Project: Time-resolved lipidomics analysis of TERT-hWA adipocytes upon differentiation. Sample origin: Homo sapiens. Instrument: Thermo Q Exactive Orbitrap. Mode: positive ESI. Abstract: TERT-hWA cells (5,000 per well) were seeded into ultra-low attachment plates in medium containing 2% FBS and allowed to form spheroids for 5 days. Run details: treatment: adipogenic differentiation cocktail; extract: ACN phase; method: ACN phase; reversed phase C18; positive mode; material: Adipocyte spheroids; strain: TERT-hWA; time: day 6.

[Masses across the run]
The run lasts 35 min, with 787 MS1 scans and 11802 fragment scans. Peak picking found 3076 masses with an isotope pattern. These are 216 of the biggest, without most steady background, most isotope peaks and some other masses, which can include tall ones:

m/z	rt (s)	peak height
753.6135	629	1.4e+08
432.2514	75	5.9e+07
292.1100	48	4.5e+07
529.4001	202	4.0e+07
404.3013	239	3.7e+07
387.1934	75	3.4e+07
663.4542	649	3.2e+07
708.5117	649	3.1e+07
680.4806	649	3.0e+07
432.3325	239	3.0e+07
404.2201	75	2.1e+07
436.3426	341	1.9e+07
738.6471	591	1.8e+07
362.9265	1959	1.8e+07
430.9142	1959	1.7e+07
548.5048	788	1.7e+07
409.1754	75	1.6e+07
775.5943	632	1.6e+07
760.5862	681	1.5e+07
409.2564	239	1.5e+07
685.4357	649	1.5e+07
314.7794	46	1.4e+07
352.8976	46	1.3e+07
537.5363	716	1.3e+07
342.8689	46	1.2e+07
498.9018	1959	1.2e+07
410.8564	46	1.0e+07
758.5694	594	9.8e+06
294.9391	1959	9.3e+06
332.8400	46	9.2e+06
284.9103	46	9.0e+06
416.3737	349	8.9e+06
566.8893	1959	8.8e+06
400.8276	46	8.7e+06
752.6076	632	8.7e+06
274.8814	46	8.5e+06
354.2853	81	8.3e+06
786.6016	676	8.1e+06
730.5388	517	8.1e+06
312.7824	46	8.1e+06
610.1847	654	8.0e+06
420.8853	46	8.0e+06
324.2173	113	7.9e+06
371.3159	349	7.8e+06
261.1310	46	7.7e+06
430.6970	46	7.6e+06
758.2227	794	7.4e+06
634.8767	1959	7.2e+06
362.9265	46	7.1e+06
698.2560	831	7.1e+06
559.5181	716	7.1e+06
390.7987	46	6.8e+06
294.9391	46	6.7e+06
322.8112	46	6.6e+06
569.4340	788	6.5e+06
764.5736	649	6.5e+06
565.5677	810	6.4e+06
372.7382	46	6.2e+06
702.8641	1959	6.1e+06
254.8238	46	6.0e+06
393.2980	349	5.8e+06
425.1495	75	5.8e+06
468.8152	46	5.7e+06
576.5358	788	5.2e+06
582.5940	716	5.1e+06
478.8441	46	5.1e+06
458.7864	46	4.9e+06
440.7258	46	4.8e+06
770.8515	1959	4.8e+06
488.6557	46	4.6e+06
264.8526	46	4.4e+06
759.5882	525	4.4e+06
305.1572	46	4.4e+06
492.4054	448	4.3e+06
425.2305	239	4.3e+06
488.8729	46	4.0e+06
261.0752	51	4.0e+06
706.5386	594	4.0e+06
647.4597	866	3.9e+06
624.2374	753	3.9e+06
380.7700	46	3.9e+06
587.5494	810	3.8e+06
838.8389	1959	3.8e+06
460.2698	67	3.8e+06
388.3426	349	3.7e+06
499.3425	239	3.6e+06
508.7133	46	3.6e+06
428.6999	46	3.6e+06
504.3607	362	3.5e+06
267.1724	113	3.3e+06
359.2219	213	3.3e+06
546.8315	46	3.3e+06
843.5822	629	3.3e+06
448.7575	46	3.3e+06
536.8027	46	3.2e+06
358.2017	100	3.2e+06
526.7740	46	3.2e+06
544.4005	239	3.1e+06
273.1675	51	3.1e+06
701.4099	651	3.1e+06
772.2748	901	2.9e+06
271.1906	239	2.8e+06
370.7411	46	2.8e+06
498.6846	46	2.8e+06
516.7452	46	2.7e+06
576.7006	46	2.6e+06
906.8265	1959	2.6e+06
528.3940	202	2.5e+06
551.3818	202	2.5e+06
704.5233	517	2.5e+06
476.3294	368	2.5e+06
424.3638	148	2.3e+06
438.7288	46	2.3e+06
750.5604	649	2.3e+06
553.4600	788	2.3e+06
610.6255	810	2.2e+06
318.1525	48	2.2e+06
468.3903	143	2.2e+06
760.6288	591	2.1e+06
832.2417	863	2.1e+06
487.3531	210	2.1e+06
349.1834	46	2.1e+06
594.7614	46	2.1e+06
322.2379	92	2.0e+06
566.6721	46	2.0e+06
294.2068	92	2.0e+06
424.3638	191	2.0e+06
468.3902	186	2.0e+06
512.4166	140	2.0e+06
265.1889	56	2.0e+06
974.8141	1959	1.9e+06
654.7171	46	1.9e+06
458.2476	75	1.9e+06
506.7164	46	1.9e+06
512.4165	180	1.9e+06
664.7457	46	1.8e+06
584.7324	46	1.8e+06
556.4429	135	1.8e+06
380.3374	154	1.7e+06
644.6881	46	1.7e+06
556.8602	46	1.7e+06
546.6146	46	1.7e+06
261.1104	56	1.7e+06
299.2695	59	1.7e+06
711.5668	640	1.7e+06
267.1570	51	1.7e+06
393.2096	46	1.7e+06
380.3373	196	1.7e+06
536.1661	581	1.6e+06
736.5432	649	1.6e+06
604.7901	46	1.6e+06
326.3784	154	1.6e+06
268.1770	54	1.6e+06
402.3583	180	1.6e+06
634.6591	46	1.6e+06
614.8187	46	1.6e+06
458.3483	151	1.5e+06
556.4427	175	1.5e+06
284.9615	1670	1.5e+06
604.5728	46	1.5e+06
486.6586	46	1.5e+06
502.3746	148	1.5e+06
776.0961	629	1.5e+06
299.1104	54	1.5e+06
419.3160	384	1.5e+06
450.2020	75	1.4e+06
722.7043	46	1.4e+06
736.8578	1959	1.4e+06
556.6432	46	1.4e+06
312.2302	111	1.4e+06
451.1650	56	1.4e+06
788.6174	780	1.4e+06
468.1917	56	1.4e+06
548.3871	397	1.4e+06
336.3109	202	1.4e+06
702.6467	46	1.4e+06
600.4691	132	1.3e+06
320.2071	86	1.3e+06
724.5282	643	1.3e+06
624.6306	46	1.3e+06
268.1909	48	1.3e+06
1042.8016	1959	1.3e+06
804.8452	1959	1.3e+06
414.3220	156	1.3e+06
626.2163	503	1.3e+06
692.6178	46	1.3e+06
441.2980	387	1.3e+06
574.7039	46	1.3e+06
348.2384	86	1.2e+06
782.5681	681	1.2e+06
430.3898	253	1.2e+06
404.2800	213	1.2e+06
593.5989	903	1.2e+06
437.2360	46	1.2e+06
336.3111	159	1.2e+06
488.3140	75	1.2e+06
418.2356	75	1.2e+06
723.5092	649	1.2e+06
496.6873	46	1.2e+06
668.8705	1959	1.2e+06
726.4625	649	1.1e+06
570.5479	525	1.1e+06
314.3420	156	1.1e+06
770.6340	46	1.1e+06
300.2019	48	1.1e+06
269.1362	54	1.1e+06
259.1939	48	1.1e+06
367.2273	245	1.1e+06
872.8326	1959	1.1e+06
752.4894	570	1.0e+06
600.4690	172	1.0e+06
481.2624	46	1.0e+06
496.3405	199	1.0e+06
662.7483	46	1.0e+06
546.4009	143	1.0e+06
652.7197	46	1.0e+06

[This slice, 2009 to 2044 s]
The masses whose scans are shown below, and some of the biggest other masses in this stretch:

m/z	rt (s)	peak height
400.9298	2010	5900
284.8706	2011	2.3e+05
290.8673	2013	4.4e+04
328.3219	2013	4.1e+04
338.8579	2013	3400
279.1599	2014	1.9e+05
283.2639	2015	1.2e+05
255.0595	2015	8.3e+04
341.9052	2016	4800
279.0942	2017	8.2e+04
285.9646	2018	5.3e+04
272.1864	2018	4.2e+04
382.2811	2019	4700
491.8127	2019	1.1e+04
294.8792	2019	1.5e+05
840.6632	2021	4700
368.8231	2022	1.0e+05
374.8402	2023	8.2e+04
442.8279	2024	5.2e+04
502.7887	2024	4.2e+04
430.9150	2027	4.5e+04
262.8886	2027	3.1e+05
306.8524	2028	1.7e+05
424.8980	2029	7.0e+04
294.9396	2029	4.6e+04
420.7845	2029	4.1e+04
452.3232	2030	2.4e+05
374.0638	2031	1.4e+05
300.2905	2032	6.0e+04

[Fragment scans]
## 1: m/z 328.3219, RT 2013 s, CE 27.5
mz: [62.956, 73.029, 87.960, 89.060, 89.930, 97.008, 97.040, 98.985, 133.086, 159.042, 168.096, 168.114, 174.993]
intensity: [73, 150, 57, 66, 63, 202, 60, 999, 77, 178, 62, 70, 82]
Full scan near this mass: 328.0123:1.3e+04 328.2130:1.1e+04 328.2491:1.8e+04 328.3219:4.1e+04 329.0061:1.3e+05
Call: By mass alone: 97.040 C4H5N2O+. No confident formula. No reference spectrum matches. The spectrum may be mixed.

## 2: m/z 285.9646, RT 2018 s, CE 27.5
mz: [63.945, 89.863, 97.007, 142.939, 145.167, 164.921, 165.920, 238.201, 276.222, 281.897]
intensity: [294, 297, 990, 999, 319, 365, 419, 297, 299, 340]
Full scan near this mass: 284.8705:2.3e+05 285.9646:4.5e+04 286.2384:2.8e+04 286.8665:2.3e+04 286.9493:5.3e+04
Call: Reads as inorganic or metal-containing ion. Confidence 0.80. The spectrum may be mixed.

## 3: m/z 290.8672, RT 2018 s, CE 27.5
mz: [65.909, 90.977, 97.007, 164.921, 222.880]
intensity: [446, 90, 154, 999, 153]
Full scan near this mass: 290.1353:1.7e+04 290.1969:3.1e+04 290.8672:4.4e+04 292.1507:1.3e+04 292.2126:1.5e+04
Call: Reads as inorganic or metal-containing ion. Confidence 0.80.

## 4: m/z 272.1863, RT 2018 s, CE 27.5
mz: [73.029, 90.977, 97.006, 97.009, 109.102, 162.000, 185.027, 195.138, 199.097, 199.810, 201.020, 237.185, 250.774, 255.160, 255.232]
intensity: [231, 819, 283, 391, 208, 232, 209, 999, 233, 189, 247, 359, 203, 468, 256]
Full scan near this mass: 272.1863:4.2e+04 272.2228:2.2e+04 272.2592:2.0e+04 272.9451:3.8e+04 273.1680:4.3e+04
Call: Tentative composition C14H26NO4+. The call may need more than this one scan. The spectrum may be mixed.

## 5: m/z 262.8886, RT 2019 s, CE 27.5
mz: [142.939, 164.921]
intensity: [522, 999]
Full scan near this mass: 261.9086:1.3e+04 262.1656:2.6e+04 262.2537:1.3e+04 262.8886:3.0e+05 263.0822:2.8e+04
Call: Reads as inorganic or metal-containing ion. Confidence 0.80.

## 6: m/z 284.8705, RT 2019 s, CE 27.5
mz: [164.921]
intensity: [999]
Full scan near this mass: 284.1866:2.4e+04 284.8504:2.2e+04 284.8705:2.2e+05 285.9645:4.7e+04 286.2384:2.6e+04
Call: Reads as inorganic or metal-containing ion. Confidence 0.80.

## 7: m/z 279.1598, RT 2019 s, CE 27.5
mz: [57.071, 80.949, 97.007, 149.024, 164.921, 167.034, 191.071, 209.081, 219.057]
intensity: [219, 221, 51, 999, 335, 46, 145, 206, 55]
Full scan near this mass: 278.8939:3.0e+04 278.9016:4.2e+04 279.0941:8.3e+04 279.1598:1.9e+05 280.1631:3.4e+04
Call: Composition C16H23O4+; not identified further. Confidence 0.90. Likely class: Benzene and substituted derivatives. This scan alone may not settle the call. The spectrum may be mixed.
Peak formulas, by exact mass:
  57.071 C4H9+
  149.024 C8H5O3+
  167.034 C8H7O4+
  191.071 C11H11O3+
  209.081 C11H13O4+
Ranked candidates for C16H22O4 [M+H]+:
  Diisobutyl phthalate, CC(C)COC(=O)c1ccccc1C(=O)OCC(C)C (0.18)
  O=C1CCC2(CC1)OOC1(O2)C2CC3CC(C2)CC1C3 (0.03)
  not listed (0.79)

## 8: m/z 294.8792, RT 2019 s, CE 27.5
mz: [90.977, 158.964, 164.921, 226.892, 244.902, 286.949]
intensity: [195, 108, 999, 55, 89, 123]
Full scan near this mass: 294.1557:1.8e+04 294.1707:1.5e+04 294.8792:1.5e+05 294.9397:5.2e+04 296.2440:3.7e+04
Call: Reads as inorganic or metal-containing ion. Confidence 0.80.

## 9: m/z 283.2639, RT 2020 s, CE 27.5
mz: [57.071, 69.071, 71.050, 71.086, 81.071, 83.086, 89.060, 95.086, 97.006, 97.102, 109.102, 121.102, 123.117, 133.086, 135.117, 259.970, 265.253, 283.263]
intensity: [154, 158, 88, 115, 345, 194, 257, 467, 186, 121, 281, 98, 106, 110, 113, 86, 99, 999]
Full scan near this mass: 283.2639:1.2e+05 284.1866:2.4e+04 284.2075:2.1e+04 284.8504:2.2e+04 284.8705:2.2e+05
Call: C18H35O2+; most likely C18H34O2 as [M+H]+. No structure assigned. Confidence 0.78.
Peak formulas, by exact mass:
  57.071 C4H9+
  69.071 C5H9+
  71.050 C4H7O+
  71.086 C5H11+
  81.071 C6H9+
  83.086 C6H11+
  95.086 C7H11+
  97.102 C7H13+
  109.102 C8H13+
  121.102 C9H13+
  123.117 C9H15+
  135.117 C10H15+
  265.253 C18H33O+
  283.263 precursor

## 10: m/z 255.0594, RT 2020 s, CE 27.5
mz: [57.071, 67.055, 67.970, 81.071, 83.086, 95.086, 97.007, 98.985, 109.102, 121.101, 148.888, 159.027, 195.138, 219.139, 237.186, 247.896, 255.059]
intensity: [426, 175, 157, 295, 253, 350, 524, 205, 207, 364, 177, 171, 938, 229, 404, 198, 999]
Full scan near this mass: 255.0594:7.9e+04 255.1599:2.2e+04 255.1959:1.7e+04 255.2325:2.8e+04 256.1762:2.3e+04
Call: No confident formula. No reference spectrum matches. The spectrum may be mixed.

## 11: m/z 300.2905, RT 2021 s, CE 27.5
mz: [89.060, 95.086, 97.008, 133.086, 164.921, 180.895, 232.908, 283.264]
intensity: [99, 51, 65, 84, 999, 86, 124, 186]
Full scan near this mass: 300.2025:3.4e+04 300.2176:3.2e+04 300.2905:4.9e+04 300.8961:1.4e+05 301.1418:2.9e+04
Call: Tentative composition C18H38NO2+. Much of the strong signal is not assigned to this ion. The spectrum may be mixed.

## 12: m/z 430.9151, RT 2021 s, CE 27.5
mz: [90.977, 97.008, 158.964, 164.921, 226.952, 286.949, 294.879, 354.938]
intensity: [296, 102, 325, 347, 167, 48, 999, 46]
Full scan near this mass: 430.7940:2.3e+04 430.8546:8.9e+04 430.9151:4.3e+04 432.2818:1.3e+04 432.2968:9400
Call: Reads as salt cluster ion. Confidence 0.80. The spectrum may be mixed.

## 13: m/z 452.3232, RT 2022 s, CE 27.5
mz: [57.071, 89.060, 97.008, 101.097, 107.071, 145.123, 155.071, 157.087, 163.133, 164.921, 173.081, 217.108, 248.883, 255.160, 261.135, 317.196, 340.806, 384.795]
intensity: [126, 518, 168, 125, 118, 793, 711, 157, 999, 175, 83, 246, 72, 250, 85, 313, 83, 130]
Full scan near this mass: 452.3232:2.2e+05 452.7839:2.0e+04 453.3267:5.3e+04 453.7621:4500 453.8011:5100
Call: [M+NH4]+ of C22H42O8; best candidate, uncertain: Bis[2-(2-butoxyethoxy)ethyl] hexandioate, CCCCOCCOCCOC(=O)CCCCC(=O)OCCOCCOCCCC. Confidence 0.69.
Peak formulas, by exact mass:
  57.071 C4H9+
  89.060 C4H9O2+
  101.097 C6H13O+
  107.071 C4H11O3+
  145.123 C8H17O2+
  155.071 C8H11O3+
  157.087 C8H13O3+
  163.133 C8H19O3+
  173.081 C8H13O4+
  217.108 C10H17O5+
Ranked candidates for C22H42O8 [M+NH4]+:
  Bis[2-(2-butoxyethoxy)ethyl] hexandioate, CCCCOCCOCCOC(=O)CCCCC(=O)OCCOCCOCCCC (0.69)
  not listed (0.31)

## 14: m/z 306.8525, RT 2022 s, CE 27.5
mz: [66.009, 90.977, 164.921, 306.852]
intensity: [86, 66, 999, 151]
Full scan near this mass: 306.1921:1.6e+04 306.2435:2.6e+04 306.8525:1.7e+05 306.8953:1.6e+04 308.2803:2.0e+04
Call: Reads as inorganic or metal-containing ion. Confidence 0.80.

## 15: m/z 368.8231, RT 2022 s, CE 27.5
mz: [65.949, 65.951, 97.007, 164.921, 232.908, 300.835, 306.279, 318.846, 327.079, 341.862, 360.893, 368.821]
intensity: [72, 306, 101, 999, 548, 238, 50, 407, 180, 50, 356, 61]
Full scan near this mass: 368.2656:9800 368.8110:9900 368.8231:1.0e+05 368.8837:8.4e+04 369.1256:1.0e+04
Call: Reads as inorganic or metal-containing ion. Confidence 0.80. The spectrum may be mixed.

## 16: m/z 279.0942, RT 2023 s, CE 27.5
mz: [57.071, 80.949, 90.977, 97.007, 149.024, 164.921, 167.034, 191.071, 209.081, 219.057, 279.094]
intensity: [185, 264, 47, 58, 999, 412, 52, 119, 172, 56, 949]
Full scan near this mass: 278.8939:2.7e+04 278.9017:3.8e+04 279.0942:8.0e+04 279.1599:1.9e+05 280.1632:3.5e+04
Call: Tentative composition C18H16OP+. Much of the strong signal is not assigned to this ion. The spectrum may be mixed.

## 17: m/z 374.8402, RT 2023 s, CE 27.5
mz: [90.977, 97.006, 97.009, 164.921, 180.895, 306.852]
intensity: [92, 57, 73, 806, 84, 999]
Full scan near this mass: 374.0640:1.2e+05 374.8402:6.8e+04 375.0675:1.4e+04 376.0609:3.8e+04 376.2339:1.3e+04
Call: Reads as inorganic or metal-containing ion. Confidence 0.80.

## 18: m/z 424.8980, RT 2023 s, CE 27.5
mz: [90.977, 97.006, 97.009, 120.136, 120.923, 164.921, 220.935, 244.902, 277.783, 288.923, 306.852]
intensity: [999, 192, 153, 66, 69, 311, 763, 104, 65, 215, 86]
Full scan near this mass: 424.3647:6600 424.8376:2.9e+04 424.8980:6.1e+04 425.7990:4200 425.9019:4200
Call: Reads as inorganic or metal-containing ion. This scan alone may not settle the call. Confidence 0.78.

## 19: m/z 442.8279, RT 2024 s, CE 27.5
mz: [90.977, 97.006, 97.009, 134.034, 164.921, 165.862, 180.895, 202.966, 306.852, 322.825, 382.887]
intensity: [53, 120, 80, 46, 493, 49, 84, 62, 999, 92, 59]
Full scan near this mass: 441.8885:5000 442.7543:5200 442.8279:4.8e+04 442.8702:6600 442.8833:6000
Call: Reads as inorganic or metal-containing ion. Confidence 0.80.

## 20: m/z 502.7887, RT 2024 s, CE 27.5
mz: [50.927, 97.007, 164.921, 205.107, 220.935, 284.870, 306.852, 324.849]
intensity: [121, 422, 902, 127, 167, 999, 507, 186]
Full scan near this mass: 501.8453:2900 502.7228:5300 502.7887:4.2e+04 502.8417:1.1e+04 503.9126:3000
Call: Reads as inorganic or metal-containing ion. Confidence 0.80.

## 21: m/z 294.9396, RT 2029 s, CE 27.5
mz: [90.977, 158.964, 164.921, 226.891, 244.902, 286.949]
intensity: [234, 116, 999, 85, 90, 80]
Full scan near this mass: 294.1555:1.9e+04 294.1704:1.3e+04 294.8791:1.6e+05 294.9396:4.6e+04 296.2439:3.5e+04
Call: Reads as salt cluster ion. This scan alone may not settle the call. Confidence 0.78. The spectrum may be mixed.

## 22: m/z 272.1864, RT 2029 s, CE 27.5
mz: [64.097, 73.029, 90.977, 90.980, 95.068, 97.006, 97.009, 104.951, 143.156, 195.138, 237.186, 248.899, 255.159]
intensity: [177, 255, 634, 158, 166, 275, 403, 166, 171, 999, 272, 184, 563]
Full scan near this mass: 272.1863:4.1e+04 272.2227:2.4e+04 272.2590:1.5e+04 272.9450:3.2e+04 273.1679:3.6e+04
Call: Tentative composition C14H26NO4+. The call may need more than this one scan. The spectrum may be mixed.

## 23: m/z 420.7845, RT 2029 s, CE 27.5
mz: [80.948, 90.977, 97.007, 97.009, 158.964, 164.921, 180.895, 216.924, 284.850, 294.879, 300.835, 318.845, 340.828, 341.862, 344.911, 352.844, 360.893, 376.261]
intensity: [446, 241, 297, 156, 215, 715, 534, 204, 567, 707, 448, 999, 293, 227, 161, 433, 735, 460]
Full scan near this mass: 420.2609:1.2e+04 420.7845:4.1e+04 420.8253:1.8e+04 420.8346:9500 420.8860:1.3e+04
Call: Reads as inorganic or metal-containing ion. Confidence 0.80. The spectrum may be mixed.

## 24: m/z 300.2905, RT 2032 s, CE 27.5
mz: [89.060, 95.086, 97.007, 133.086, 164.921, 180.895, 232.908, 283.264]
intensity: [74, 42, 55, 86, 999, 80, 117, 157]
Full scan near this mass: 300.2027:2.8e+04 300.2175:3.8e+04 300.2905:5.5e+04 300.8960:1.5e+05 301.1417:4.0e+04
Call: Tentative composition C18H38NO2+. Much of the strong signal is not assigned to this ion. The spectrum may be mixed.

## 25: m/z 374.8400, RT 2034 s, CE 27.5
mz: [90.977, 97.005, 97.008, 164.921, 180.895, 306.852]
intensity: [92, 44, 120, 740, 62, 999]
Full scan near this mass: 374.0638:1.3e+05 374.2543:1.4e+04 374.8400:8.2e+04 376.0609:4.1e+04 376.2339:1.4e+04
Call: Reads as inorganic or metal-containing ion. Confidence 0.80.

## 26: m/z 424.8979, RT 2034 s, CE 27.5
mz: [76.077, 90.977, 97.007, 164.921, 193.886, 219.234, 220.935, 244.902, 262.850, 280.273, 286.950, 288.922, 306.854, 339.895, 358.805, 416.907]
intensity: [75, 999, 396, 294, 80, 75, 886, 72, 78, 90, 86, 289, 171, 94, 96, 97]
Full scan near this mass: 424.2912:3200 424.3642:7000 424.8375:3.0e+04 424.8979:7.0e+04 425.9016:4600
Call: Reads as inorganic or metal-containing ion. This scan alone may not settle the call. Confidence 0.78.

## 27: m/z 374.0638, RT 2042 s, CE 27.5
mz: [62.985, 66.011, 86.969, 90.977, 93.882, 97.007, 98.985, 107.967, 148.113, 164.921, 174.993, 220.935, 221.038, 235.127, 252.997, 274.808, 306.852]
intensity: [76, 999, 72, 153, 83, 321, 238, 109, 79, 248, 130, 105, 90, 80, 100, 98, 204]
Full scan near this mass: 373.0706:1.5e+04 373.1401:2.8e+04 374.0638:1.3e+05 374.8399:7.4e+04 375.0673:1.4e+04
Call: Reads as inorganic or metal-containing ion. This scan alone may not settle the call. Confidence 0.78.

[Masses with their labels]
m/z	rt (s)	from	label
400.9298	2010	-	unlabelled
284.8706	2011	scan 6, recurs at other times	probably an inorganic or metal-containing ion (perhaps background, or a peak's tail)
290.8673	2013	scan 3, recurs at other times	probably an inorganic or metal-containing ion (perhaps background, or a peak's tail)
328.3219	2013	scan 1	unlabelled
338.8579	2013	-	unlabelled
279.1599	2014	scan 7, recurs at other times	probably C16H23O4+ (the spectrum may be mixed) (perhaps background, or a peak's tail)
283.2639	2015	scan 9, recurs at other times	probably C18H34O2 [M+H]+ (perhaps background, or a peak's tail)
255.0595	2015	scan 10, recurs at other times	unlabelled (perhaps background, or a peak's tail)
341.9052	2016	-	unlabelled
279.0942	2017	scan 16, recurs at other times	tentatively C18H16OP+ (the spectrum may be mixed) (perhaps background, or a peak's tail)
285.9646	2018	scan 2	probably an inorganic or metal-containing ion
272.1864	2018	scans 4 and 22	tentatively C14H26NO4+ (the spectrum may be mixed)
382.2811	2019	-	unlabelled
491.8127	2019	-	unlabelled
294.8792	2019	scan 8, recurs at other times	probably an inorganic or metal-containing ion (perhaps background, or a peak's tail)
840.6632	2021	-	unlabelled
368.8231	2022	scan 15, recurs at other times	probably an inorganic or metal-containing ion (perhaps background, or a peak's tail)
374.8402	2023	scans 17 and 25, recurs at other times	probably an inorganic or metal-containing ion (perhaps background, or a peak's tail)
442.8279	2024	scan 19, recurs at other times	probably an inorganic or metal-containing ion (perhaps background, or a peak's tail)
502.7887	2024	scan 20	probably an inorganic or metal-containing ion
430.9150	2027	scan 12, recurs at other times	probably a salt cluster ion (perhaps background, or a peak's tail)
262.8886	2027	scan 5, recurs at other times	probably an inorganic or metal-containing ion (perhaps background, or a peak's tail)
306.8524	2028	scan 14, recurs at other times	probably an inorganic or metal-containing ion (perhaps background, or a peak's tail)
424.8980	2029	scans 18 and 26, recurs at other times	probably an inorganic or metal-containing ion (perhaps background, or a peak's tail)
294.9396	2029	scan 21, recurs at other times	probably a salt cluster ion (perhaps background, or a peak's tail)
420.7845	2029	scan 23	probably an inorganic or metal-containing ion
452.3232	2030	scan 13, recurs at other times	tentatively Bis[2-(2-butoxyethoxy)ethyl] hexandioate, C22H42O8 [M+NH4]+, usually a lab contaminant (perhaps background, or a peak's tail)
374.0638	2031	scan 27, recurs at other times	probably an inorganic or metal-containing ion (perhaps background, or a peak's tail)
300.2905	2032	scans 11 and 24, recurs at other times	tentatively C18H38NO2+ (the spectrum may be mixed) (perhaps background, or a peak's tail)